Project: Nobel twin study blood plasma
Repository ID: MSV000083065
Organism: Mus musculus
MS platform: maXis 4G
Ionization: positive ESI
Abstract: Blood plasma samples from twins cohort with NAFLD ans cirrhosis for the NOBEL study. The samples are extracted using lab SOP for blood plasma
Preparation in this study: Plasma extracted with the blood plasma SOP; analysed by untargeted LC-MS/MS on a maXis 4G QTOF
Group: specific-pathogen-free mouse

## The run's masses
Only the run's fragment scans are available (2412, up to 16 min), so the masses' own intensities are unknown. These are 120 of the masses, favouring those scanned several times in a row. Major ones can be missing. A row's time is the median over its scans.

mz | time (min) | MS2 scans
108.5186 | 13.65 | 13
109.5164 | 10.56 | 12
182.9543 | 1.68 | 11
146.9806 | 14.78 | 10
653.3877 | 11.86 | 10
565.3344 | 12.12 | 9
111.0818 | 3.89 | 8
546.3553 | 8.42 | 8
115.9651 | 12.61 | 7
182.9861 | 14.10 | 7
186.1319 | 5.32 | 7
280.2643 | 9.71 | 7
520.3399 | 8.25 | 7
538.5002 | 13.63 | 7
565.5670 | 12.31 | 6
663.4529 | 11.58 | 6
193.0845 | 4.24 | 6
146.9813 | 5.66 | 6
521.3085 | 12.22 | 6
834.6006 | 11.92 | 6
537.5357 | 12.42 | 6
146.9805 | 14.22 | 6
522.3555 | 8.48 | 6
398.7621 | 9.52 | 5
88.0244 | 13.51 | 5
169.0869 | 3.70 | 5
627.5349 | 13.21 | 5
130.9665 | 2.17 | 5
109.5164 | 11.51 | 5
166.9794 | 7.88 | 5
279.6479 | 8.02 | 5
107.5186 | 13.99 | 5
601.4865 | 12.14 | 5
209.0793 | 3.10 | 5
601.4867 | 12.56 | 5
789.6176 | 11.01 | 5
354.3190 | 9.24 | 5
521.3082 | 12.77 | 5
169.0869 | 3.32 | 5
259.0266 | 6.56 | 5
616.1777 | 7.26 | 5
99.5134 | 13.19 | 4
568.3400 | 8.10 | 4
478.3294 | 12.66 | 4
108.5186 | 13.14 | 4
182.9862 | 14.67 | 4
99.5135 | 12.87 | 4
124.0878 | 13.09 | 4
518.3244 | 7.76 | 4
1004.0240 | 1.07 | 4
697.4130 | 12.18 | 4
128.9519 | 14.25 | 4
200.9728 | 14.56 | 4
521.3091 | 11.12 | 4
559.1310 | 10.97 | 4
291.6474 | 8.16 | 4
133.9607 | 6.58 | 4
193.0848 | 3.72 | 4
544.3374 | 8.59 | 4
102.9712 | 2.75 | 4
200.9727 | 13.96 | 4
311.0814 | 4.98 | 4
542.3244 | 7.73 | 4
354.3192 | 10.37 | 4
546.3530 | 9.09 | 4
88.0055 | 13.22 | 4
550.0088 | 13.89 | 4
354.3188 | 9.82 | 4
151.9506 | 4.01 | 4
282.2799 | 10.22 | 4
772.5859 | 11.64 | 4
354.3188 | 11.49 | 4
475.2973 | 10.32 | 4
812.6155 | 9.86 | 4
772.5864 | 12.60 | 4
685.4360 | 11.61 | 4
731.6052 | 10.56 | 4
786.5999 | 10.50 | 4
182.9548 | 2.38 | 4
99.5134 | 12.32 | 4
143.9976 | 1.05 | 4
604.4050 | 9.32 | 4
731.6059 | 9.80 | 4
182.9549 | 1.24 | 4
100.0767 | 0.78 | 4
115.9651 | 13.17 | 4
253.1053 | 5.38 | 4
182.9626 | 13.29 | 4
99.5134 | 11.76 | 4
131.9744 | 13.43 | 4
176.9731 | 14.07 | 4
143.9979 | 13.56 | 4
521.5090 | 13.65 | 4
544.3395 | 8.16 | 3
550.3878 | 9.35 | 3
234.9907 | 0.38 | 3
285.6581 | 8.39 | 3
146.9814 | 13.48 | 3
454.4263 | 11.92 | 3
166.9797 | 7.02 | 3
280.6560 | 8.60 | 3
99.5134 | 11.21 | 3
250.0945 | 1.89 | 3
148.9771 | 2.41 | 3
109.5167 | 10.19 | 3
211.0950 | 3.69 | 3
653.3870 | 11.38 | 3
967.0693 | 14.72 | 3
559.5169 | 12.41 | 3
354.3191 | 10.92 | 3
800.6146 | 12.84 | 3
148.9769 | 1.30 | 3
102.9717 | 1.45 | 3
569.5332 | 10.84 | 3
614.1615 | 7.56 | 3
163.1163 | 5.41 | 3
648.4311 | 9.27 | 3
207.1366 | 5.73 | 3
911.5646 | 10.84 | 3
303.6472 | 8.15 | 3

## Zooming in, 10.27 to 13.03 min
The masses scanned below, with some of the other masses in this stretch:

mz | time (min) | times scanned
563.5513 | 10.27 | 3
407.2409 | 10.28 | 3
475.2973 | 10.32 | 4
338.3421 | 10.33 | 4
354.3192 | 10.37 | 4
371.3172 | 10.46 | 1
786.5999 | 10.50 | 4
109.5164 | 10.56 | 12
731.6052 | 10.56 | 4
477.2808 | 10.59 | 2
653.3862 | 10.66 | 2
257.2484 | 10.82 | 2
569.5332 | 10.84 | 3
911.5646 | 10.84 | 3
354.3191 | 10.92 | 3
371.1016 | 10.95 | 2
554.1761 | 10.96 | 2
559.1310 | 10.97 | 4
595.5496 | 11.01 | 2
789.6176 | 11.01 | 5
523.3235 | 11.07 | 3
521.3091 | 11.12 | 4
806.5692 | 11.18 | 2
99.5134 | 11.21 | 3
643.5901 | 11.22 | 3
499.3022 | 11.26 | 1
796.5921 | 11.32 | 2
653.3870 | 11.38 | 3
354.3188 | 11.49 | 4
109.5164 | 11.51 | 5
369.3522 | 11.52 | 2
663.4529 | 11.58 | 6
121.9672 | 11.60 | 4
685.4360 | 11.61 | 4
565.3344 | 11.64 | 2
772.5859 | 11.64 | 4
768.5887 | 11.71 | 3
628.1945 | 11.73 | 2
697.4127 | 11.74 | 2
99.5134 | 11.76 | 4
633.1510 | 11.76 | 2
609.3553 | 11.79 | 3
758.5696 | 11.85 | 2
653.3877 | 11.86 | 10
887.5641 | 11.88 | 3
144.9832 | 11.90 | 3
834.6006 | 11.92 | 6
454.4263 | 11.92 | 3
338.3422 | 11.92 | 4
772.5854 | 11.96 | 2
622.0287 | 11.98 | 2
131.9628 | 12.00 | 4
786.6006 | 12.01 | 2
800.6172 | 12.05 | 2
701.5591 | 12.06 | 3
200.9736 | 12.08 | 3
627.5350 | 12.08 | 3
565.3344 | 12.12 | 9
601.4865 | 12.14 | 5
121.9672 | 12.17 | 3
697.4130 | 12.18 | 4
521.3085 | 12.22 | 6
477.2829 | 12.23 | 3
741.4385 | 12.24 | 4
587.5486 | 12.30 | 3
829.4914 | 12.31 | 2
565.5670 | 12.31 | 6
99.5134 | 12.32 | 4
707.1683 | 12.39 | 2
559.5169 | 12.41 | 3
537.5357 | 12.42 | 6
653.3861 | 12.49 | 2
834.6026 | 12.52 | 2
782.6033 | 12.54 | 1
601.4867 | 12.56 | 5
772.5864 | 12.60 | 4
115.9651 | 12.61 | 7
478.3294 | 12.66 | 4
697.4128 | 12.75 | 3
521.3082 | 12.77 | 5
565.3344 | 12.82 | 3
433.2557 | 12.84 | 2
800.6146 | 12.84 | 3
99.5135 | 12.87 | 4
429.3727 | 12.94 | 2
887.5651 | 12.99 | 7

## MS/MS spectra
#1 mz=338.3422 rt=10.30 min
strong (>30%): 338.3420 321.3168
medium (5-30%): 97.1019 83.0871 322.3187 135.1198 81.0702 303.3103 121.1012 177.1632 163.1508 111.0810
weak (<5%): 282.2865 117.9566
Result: Neutral losses: NH3 to 321.3168. Ion formula C22H44NO+; adduct and structure open.

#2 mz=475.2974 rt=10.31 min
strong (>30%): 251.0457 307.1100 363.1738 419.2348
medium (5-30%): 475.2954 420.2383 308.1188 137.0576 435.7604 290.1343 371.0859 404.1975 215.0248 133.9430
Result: Tentative composition C28H44O4P+. A better scan would help confirm this. (p = 0.87).
Structure candidates for C28H43O4P [M+H]+, most likely first: CC(C)(C)CC(C)(C)c1ccc(OP(=O)(O)Oc2ccc(C(C)(C)CC(C)(C)C)cc2)cc1, p=0.08; bis(2,4-ditert-butylphenyl) hydrogen phosphate, CC(C)(C)c1ccc(OP(=O)(O)Oc2ccc(C(C)(C)C)cc2C(C)(C)C)c(C(C)(C)C)c1, p=0.07; bis(2,3-ditert-butylphenyl) hydrogen phosphate, CC(C)(C)c1cccc(OP(=O)(O)Oc2cccc(C(C)(C)C)c2C(C)(C)C)c1C(C)(C)C, p=0.03; other, p=0.82

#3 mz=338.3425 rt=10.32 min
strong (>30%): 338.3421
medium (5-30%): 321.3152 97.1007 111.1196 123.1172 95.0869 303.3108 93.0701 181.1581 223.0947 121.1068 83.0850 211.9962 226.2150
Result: Tentative composition C22H44NO+.

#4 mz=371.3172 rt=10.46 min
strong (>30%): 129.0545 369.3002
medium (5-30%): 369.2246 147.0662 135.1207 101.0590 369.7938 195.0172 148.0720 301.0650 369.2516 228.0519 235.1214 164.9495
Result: Ion formula C22H43O4+; adduct and structure open. A better scan would help confirm this.

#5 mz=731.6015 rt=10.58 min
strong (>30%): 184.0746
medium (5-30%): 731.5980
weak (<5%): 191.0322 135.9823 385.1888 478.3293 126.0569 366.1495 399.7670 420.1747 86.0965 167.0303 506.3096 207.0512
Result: Tentative composition C41H84N2O6P+. A better scan would help confirm this. (p = 0.90)

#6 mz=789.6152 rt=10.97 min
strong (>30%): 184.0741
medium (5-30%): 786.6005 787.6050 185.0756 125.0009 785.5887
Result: Tentatively the lipid PC 36:1 (C44H86NO8P, [M+H]+). What was isolated is the M+1 isotope of that ion. (p = 0.55)

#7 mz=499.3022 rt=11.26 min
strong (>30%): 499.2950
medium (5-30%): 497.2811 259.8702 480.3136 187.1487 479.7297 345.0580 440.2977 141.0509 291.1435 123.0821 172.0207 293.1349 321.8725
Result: Formula: undetermined. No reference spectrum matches.

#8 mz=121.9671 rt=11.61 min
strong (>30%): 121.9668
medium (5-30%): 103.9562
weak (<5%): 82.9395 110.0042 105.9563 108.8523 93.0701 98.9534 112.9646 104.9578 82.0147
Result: Reads as inorganic or metal-containing ion. (p = 0.80)

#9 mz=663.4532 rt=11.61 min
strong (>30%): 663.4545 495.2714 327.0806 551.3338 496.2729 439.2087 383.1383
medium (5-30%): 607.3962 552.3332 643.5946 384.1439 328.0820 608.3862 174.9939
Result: Neutral losses: C4H8 to 607.3962. Likely Tris(2,4-di-tert-butylphenyl)phosphate, CC(C)(C)c1ccc(OP(=O)(Oc2ccc(C(C)(C)C)cc2C(C)(C)C)Oc2ccc(C(C)(C)C)cc2C(C)(C)C)c(C(C)(C)C)c1 or a close isomer (C42H63O4P, [M+H]+).

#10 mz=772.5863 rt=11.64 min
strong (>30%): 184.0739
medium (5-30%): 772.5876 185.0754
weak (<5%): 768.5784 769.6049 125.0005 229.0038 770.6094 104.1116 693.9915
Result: Ion formula C43H83NO8P+; adduct and structure open. (p = 0.97) Class: Glycerophospholipids. A better scan would help confirm this.

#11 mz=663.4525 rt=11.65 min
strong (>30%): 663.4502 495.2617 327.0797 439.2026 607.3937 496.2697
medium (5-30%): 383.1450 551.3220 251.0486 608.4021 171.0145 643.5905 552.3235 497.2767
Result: Neutral losses: C4H8 to 607.3937. Formula: undetermined. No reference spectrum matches.

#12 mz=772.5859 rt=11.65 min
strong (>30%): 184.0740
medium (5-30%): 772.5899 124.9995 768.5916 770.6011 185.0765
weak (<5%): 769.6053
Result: Ion formula C43H83NO8P+; adduct and structure open. (p = 0.97) Class: Glycerophospholipids. A better scan would help confirm this.

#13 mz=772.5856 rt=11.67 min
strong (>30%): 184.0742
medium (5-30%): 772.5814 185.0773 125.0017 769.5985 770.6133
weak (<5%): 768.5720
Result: Ion formula C43H83NO8P+; adduct and structure open. (p = 0.97) Class: Glycerophospholipids. A better scan would help confirm this.

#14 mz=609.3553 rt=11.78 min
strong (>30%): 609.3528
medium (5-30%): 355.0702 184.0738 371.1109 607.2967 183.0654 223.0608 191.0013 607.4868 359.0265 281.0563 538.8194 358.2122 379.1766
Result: Formula: undetermined. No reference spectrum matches.

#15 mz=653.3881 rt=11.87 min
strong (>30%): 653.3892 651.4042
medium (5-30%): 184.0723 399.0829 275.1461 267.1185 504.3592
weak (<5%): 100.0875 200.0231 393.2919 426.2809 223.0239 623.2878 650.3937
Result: Formula: undetermined. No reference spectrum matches.

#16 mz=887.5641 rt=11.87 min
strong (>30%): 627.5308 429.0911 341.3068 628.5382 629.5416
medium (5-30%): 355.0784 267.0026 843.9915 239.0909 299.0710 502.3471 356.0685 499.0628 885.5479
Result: Likely the lipid PI 38:4 (C47H83O13P, [M+H]+). (p = 0.75)

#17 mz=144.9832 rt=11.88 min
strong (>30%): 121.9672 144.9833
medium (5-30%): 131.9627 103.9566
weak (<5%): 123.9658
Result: Probably not a sample metabolite as such: chromium adduct ion, CrC2H7NO3+. A better scan would help confirm this. (p = 0.84)

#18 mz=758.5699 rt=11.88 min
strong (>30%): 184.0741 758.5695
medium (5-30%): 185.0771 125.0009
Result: Tentatively the lipid PC 34:2 (C42H80NO8P, [M+H]+). (p = 0.54)

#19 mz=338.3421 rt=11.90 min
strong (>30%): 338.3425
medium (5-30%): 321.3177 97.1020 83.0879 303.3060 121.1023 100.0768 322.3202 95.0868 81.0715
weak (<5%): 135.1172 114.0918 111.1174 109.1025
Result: Neutral losses: NH3 to 321.3177, H2O + NH3 to 303.3060. Tentatively the lipid FA 22:1 amide (C22H43NO, [M+H]+). (p = 0.50)

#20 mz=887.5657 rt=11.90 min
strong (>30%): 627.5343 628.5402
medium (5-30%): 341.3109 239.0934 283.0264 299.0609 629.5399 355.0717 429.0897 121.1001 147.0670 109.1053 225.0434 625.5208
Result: Tentative composition C47H84O13P+. A better scan would help confirm this.

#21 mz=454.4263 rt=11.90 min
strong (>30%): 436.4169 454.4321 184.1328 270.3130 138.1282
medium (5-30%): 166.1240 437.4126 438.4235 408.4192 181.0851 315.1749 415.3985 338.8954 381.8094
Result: Neutral losses: H2O to 436.4169. Formula: undetermined. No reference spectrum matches.

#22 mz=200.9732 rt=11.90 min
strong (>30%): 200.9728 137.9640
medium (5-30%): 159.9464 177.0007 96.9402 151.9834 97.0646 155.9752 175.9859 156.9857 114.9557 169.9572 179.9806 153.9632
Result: Reads as inorganic or metal-containing ion. (p = 0.65)

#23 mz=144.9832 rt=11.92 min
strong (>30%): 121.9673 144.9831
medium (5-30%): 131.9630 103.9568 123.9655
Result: Probably not a sample metabolite as such: chromium adduct ion, CrC2H7NO3+. A better scan would help confirm this. (p = 0.84)

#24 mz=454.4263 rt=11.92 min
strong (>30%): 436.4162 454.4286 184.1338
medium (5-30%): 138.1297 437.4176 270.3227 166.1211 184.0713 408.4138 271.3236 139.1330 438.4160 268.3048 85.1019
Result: Ion formula C28H56NO3+; adduct and structure open. A better scan would help confirm this.

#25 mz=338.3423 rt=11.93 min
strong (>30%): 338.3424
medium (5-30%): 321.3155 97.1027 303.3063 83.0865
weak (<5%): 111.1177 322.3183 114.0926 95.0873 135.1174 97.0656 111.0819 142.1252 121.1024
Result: Neutral losses: H2O + NH3 to 303.3063. Tentatively the lipid FA 22:1 amide (C22H43NO, [M+H]+). (p = 0.51)

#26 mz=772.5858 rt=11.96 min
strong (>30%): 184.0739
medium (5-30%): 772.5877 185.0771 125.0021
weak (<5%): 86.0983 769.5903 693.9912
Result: Ion formula C43H83NO8P+; adduct and structure open. (p = 0.97) Class: Glycerophospholipids. A better scan would help confirm this.

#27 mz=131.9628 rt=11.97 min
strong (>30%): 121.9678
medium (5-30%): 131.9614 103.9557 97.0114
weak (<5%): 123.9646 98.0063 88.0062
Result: Reads as inorganic or metal-containing ion. (p = 0.80)

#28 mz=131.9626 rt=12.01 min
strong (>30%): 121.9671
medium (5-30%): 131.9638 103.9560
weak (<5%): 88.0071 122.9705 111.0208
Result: Reads as inorganic or metal-containing ion. (p = 0.80)

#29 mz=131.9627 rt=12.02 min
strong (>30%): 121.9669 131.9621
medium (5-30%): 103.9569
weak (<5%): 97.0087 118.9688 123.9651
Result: Reads as inorganic or metal-containing ion. (p = 0.80)

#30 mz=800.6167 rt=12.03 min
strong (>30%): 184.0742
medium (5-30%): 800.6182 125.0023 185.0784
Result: C45H87NO8P+; most likely C45H86NO8P as [M+H]+. No structure assigned. (p = 0.85) Class: Glycerophospholipids. A better scan would help confirm this.

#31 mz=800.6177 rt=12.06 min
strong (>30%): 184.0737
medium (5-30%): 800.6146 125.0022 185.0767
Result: Ion formula C45H87NO8P+; adduct and structure open. (p = 0.94) Class: Glycerophospholipids. A better scan would help confirm this.

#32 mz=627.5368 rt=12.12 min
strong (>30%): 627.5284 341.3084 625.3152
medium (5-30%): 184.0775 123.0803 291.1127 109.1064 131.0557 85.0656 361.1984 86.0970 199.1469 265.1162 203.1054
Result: Formula: undetermined. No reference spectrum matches.

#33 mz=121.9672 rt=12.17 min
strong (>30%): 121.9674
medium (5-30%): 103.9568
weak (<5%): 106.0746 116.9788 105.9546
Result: Reads as inorganic or metal-containing ion. (p = 0.65)

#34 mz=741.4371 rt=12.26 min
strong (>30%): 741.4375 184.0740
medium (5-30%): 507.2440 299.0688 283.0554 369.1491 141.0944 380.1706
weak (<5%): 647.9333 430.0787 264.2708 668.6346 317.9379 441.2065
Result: Formula: undetermined. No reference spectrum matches.

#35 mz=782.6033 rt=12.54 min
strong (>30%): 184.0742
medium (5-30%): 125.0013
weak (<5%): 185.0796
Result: Tentative composition C45H85NO7P+. (p = 0.85)

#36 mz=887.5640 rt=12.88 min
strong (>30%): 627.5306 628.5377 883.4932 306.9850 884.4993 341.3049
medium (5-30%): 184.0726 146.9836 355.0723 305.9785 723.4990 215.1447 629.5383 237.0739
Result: Likely the lipid PI 38:4 (C47H83O13P, [M+H]+).

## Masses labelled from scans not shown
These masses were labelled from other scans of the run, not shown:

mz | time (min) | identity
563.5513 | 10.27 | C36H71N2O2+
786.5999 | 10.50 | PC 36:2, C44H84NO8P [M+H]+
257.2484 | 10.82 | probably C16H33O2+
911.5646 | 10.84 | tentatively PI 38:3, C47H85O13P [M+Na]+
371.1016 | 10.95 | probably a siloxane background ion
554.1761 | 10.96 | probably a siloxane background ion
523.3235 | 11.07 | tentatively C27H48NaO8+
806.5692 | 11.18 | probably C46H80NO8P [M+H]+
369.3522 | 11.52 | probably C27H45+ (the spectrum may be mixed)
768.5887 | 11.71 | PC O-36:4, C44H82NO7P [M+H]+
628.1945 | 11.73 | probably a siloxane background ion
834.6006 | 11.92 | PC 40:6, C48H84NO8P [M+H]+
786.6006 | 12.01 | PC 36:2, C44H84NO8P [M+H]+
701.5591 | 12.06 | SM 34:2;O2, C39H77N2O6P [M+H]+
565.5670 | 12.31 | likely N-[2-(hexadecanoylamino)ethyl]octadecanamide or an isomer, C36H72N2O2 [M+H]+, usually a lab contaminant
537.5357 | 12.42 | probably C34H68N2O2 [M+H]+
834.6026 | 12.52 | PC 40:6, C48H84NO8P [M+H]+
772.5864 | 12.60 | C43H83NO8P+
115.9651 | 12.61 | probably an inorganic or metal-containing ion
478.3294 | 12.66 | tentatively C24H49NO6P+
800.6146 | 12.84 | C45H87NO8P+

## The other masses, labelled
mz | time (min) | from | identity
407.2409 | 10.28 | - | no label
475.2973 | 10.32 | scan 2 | tentatively C28H44O4P+
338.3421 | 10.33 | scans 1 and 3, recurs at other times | probably C22H44NO+ (perhaps background, or a peak's tail)
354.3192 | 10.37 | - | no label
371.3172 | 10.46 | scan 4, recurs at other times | probably C22H43O4+ (perhaps background, or a peak's tail)
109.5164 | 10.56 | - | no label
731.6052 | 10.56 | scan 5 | tentatively C41H84N2O6P+
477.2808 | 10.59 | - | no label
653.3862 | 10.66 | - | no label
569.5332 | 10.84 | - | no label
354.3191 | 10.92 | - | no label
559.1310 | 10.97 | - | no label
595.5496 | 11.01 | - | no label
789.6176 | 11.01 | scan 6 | perhaps an isotope peak of C44H87NO8P+
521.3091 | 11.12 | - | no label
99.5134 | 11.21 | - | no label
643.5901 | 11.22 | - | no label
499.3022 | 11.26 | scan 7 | no label
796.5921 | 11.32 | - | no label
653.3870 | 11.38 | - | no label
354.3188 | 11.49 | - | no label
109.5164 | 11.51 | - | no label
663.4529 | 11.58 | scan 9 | likely Tris(2,4-di-tert-butylphenyl)phosphate or an isomer, C42H63O4P [M+H]+, usually a lab contaminant
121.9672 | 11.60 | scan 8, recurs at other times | probably an inorganic or metal-containing ion (perhaps background, or a peak's tail)
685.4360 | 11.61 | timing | probably [M+Na]+ of the molecule that gives 663.4529 (likely Tris(2,4-di-tert-butylphenyl)phosphate or an isomer), usually a lab contaminant
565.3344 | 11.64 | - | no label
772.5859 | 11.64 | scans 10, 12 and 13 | probably C43H83NO8P+
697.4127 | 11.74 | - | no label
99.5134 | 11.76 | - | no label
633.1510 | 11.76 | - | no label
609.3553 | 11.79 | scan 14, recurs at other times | no label (perhaps background, or a peak's tail)
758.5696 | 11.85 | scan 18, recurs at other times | tentatively PC 34:2, C42H80NO8P [M+H]+ (perhaps background, or a peak's tail)
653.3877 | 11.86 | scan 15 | no label
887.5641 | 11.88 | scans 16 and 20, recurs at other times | likely PI 38:4, C47H83O13P [M+H]+ (perhaps background, or a peak's tail)
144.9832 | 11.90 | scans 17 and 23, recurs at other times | probably a chromium adduct ion (perhaps background, or a peak's tail)
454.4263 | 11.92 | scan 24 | probably C28H56NO3+
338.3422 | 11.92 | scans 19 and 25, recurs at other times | tentatively FA 22:1 amide, C22H43NO [M+H]+, usually a lab contaminant (perhaps background, or a peak's tail)
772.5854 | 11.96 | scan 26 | probably C43H83NO8P+
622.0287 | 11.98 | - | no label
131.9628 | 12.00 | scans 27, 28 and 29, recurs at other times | probably an inorganic or metal-containing ion (perhaps background, or a peak's tail)
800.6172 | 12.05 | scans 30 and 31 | probably C45H86NO8P [M+H]+
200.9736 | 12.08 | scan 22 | probably an inorganic or metal-containing ion
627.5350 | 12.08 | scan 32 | no label
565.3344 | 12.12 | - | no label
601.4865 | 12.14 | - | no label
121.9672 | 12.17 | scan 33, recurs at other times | probably an inorganic or metal-containing ion (perhaps background, or a peak's tail)
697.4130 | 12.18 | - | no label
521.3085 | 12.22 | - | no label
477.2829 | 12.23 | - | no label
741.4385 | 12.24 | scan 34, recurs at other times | no label (perhaps background, or a peak's tail)
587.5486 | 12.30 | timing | probably [M+Na]+ of the molecule that gives 565.5670 (likely N-[2-(hexadecanoylamino)ethyl]octadecanamide or an isomer), usually a lab contaminant
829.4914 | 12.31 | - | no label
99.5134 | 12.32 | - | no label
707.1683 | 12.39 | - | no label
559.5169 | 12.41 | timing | probably [M+Na]+ of the molecule that gives 537.5357 (C34H68N2O2)
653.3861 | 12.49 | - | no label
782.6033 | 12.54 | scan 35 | tentatively C45H85NO7P+
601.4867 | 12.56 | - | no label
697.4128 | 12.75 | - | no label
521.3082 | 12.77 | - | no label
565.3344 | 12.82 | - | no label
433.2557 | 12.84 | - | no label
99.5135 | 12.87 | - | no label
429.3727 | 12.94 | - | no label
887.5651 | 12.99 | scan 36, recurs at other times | likely PI 38:4, C47H83O13P [M+H]+ (perhaps background, or a peak's tail)

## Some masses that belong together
- At 11.58 min, 2 masses probably come from one molecule, likely Tris(2,4-di-tert-butylphenyl)phosphate or an isomer (C42H63O4P), usually a lab contaminant: 663.4529 [M+H]+ and 685.4360 [M+Na]+.
- At 12.31 min, 2 masses probably come from one molecule, likely N-[2-(hexadecanoylamino)ethyl]octadecanamide or an isomer (C36H72N2O2), usually a lab contaminant: 565.5670 [M+H]+ and 587.5486 [M+Na]+.
- At 12.42 min, 2 masses probably come from one molecule, C34H68N2O2: 537.5357 [M+H]+ and 559.5169 [M+Na]+.